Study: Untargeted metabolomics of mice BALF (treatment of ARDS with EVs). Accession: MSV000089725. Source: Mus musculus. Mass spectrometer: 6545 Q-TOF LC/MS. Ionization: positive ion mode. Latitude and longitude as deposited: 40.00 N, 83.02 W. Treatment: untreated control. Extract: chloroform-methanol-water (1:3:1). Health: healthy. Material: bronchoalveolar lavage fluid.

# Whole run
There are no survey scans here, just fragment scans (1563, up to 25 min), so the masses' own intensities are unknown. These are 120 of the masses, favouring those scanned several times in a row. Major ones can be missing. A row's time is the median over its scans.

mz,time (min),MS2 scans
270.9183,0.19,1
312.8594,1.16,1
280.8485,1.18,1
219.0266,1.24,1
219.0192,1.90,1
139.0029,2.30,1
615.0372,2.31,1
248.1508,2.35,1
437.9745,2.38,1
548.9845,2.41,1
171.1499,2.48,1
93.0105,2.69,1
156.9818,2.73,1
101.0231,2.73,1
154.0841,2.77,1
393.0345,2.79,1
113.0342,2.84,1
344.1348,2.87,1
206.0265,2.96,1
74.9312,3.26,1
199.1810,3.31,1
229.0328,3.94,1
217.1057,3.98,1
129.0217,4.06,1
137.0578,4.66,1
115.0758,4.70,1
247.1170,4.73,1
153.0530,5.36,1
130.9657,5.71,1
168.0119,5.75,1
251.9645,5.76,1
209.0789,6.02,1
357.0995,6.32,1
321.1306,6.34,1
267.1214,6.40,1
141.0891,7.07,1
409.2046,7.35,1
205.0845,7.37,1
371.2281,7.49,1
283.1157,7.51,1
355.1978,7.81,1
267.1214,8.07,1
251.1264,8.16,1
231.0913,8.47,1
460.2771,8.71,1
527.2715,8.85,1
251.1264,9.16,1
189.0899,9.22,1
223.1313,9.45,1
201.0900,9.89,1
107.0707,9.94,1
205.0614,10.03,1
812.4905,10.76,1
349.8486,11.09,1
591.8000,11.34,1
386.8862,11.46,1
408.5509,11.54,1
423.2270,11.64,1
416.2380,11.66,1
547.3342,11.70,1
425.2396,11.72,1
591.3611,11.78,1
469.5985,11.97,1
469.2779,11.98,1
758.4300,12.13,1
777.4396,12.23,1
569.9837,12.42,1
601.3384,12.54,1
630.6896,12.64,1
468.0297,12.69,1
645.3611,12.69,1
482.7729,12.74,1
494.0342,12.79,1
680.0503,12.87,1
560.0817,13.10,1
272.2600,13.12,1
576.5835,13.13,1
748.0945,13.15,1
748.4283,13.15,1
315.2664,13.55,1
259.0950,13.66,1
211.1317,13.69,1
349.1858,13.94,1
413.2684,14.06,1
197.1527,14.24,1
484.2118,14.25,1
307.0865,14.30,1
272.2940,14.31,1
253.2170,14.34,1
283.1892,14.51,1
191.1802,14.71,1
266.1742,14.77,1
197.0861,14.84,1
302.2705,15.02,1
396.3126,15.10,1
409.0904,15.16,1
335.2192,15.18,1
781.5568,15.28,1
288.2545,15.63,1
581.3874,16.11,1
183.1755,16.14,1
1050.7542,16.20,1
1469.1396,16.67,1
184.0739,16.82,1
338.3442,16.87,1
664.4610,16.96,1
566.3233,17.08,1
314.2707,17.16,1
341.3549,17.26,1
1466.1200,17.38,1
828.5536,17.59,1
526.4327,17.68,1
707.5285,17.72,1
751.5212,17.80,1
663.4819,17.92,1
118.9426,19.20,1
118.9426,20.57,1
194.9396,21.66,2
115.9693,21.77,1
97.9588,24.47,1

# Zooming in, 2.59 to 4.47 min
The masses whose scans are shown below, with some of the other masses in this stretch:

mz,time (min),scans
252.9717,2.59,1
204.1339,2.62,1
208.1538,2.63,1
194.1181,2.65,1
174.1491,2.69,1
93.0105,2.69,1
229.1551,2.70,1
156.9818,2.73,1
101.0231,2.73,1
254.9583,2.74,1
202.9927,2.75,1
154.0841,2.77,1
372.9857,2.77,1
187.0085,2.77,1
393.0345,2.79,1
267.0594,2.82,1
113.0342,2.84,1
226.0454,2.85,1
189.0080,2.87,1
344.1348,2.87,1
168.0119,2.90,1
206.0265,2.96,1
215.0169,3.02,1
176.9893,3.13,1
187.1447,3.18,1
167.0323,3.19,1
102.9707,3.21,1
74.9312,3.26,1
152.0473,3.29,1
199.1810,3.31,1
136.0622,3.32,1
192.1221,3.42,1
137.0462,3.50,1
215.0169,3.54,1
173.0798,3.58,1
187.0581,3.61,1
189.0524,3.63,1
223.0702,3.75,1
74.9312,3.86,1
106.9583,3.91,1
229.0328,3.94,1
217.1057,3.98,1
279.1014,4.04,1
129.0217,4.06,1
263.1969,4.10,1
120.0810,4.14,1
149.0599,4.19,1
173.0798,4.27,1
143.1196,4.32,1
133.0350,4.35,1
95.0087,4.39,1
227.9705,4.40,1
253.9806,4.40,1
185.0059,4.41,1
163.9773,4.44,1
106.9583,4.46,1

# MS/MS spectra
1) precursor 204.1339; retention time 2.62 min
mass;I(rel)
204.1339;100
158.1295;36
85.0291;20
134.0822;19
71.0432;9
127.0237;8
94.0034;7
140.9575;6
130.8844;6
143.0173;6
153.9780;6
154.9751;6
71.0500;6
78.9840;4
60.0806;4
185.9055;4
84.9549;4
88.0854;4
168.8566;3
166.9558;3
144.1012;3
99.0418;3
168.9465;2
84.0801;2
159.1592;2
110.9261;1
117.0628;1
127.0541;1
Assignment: Ion C8H18N3O3+, likely [M+H]+ of C8H17N3O3; structure open. A better scan would help confirm this.
Chance of each structure for C8H17N3O3 [M+H]+: CN=C(NC)NCCCC(O)C(=O)O (in silico), p=0.17 | something else, p=0.83
Peak formulas, by exact mass: 60.0806 C3H10N+ | 71.0500 C4H7O+ | 84.0801 C5H10N+ | 85.0291 C4H5O2+ | 134.0822 C5H12NO3+ | 158.1295 C7H16N3O+ | 204.1339 C8H18N3O3+ precursor

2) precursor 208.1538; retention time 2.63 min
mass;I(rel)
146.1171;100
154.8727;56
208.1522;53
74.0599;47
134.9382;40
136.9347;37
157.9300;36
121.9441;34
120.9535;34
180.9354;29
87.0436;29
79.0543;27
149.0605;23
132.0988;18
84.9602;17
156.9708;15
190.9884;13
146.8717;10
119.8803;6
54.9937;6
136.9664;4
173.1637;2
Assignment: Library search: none. No confident formula.

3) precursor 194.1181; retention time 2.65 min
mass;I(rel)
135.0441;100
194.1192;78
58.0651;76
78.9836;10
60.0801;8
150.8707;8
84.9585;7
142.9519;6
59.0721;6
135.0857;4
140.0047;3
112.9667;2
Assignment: Tentatively (4-carboxyphenyl)methyl-trimethylazanium, C[N+](C)(C)Cc1ccc(C(=O)O)cc1 (C11H16NO2, [M]+).
Chance of each structure for C11H16NO2 [M]+: (4-carboxyphenyl)methyl-trimethylazanium, C[N+](C)(C)Cc1ccc(C(=O)O)cc1, p=0.55 | (3-carboxyphenyl)methyl-trimethylazanium, C[N+](C)(C)Cc1cccc(C(=O)O)c1, p=0.06 | something else, p=0.39
Peak formulas, by exact mass: 58.0651 C3H8N+ | 60.0801 C3H10N+ | 135.0441 C8H7O2+ | 194.1192 C11H16NO2+ precursor

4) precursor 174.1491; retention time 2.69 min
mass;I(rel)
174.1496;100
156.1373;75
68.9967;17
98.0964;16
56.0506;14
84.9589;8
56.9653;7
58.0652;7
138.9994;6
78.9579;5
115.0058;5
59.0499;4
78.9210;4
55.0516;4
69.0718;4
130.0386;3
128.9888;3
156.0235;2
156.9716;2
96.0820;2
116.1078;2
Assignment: Ion formula C9H20NO2+; adduct and structure open.

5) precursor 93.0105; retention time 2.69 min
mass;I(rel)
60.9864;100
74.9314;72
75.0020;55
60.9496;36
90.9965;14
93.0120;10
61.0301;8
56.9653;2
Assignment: Tentative composition C3H6ClO+. Much of the strong signal is not assigned to this ion.

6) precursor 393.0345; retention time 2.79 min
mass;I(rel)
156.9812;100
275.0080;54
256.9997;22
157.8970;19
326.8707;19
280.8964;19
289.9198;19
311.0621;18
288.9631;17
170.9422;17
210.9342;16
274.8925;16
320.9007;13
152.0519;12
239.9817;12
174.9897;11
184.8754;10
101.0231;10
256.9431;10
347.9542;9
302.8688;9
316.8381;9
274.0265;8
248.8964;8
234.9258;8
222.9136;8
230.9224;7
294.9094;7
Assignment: Likely inorganic or metal-containing ion.

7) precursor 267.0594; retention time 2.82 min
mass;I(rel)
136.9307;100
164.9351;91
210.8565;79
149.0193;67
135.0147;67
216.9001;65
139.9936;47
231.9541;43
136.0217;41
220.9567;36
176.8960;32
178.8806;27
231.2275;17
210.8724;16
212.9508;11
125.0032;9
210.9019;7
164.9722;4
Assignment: Likely inorganic or metal-containing ion.

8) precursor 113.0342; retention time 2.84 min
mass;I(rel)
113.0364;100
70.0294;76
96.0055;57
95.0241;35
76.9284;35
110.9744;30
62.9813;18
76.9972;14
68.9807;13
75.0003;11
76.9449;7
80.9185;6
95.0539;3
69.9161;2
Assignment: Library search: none. No confident formula. Mass differences fit H2O to 95.0241, HNCO to 70.0294.

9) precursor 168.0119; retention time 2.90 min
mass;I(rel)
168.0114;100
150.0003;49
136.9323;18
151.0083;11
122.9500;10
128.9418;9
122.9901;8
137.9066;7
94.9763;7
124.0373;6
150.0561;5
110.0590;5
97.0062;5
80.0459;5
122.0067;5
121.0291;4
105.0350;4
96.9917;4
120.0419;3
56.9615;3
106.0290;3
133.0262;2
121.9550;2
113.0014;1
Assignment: Ion C7H6NO2S+, likely [M+H]+ of C7H5NO2S; structure open.

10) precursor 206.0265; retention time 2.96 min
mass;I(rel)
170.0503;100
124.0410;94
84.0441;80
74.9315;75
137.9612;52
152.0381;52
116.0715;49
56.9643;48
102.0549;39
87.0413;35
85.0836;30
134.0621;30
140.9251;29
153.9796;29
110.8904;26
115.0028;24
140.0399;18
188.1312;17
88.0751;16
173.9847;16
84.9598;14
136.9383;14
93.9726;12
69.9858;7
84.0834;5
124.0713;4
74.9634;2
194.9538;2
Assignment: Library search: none. No confident formula. Mass differences fit HCl to 170.0503.

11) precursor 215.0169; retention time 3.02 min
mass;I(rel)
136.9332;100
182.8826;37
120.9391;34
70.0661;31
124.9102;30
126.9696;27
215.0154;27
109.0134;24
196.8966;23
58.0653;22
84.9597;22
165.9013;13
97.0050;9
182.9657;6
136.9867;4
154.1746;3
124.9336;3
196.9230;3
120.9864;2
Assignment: Likely inorganic or metal-containing ion.

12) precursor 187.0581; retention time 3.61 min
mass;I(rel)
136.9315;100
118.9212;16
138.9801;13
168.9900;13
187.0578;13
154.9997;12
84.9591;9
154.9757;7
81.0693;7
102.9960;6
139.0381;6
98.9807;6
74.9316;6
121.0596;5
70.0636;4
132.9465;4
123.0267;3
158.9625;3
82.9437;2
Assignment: Tentative composition C6H12NaO5+. The call may need more than this one scan. Much of the strong signal is not assigned to this ion.

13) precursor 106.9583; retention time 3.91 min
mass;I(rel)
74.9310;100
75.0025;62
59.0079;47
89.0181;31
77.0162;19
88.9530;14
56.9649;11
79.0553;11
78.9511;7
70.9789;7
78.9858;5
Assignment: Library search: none. No confident formula. Mass differences fit CH4O to 74.9310.

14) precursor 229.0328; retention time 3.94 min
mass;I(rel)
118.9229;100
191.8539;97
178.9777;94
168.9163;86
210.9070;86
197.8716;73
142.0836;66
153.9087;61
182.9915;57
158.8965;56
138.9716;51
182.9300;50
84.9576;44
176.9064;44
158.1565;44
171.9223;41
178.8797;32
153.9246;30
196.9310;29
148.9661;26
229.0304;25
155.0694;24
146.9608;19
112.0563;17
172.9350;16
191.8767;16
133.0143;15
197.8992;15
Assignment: Likely inorganic or metal-containing ion.

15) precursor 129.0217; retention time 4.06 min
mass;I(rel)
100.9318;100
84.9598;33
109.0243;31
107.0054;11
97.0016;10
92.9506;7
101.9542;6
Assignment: Likely inorganic or metal-containing ion.

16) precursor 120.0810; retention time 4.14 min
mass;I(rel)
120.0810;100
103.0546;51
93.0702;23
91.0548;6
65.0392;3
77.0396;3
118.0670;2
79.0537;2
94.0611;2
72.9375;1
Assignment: Ion formula C8H10N+; adduct and structure open.
Peak formulas, by exact mass: 65.0392 C5H5+ | 77.0396 C6H5+ | 91.0548 C7H7+ | 93.0702 C7H9+ | 103.0546 C8H7+ | 120.0810 C8H10N+ precursor

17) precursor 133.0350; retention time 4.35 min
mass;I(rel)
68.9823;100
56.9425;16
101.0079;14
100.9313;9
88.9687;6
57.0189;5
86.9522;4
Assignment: Reads as magnesium adduct ion (MgC3H9O4+).

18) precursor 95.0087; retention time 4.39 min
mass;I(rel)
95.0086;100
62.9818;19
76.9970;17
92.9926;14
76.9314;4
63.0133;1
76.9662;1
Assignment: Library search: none. No confident formula. Mass differences fit H2O to 76.9970, CH4O to 62.9818.

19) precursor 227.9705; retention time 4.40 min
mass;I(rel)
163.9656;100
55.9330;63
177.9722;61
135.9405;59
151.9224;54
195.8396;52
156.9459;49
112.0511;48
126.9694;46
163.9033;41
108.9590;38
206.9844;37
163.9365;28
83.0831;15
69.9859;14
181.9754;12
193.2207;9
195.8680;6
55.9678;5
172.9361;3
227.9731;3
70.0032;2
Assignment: Likely inorganic or metal-containing ion.

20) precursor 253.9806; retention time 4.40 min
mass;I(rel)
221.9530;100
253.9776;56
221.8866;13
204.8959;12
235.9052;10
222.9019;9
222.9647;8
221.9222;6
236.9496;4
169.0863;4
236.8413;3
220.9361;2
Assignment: Likely inorganic or metal-containing ion.

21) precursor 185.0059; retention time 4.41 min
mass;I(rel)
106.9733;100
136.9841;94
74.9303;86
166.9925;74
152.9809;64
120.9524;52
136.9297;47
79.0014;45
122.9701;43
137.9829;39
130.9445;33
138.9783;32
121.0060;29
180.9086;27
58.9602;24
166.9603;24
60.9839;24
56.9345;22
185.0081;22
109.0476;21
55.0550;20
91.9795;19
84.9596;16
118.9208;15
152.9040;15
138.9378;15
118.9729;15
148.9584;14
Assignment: Likely inorganic or metal-containing ion.

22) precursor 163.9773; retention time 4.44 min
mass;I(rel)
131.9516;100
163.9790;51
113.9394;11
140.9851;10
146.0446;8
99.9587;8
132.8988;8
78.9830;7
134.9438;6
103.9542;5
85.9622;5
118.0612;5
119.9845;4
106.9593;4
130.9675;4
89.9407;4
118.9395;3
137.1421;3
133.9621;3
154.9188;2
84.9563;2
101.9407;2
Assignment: Likely inorganic or metal-containing ion.

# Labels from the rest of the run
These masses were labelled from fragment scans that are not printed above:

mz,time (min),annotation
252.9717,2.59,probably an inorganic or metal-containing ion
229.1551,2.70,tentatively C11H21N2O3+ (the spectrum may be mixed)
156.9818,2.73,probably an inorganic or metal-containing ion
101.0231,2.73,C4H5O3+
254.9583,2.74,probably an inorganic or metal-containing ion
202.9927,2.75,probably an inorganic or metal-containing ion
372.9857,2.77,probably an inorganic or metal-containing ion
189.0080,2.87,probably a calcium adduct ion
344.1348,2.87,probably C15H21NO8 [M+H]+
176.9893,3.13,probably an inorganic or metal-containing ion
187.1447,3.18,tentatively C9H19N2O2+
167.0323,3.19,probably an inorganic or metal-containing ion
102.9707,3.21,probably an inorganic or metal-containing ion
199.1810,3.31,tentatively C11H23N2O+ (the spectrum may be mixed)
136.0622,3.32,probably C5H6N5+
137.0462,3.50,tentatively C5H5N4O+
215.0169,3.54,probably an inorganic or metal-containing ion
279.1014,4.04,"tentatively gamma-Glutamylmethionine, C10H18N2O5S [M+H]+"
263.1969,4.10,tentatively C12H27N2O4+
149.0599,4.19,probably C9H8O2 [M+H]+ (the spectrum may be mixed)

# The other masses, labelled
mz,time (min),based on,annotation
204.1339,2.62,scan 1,probably C8H17N3O3 [M+H]+
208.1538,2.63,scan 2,unknown
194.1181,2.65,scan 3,"tentatively (4-carboxyphenyl)methyl-trimethylazanium, C11H16NO2 [M]+, usually a lab contaminant"
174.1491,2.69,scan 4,probably C9H20NO2+
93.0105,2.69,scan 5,tentatively C3H6ClO+ (the spectrum may be mixed)
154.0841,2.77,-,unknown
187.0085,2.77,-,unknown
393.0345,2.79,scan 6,probably an inorganic or metal-containing ion
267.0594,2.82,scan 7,probably an inorganic or metal-containing ion
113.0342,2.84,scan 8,unknown
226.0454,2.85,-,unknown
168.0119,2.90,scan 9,probably C7H5NO2S [M+H]+
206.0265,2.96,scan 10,unknown
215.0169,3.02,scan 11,probably an inorganic or metal-containing ion
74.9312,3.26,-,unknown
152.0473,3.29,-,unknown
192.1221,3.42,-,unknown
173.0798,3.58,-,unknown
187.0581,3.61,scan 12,tentatively C6H12NaO5+ (the spectrum may be mixed)
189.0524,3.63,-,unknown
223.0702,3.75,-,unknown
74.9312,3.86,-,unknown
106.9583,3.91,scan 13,unknown
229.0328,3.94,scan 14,probably an inorganic or metal-containing ion
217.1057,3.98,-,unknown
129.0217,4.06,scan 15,probably an inorganic or metal-containing ion
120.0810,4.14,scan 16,C8H10N+
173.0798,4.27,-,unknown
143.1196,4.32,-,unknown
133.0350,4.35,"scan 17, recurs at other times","probably a magnesium adduct ion (perhaps background, or a peak's tail)"
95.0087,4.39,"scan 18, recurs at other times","unknown (perhaps background, or a peak's tail)"
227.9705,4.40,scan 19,probably an inorganic or metal-containing ion
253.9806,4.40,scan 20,probably an inorganic or metal-containing ion
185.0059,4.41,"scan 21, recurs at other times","probably an inorganic or metal-containing ion (perhaps background, or a peak's tail)"
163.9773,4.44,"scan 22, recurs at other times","probably an inorganic or metal-containing ion (perhaps background, or a peak's tail)"
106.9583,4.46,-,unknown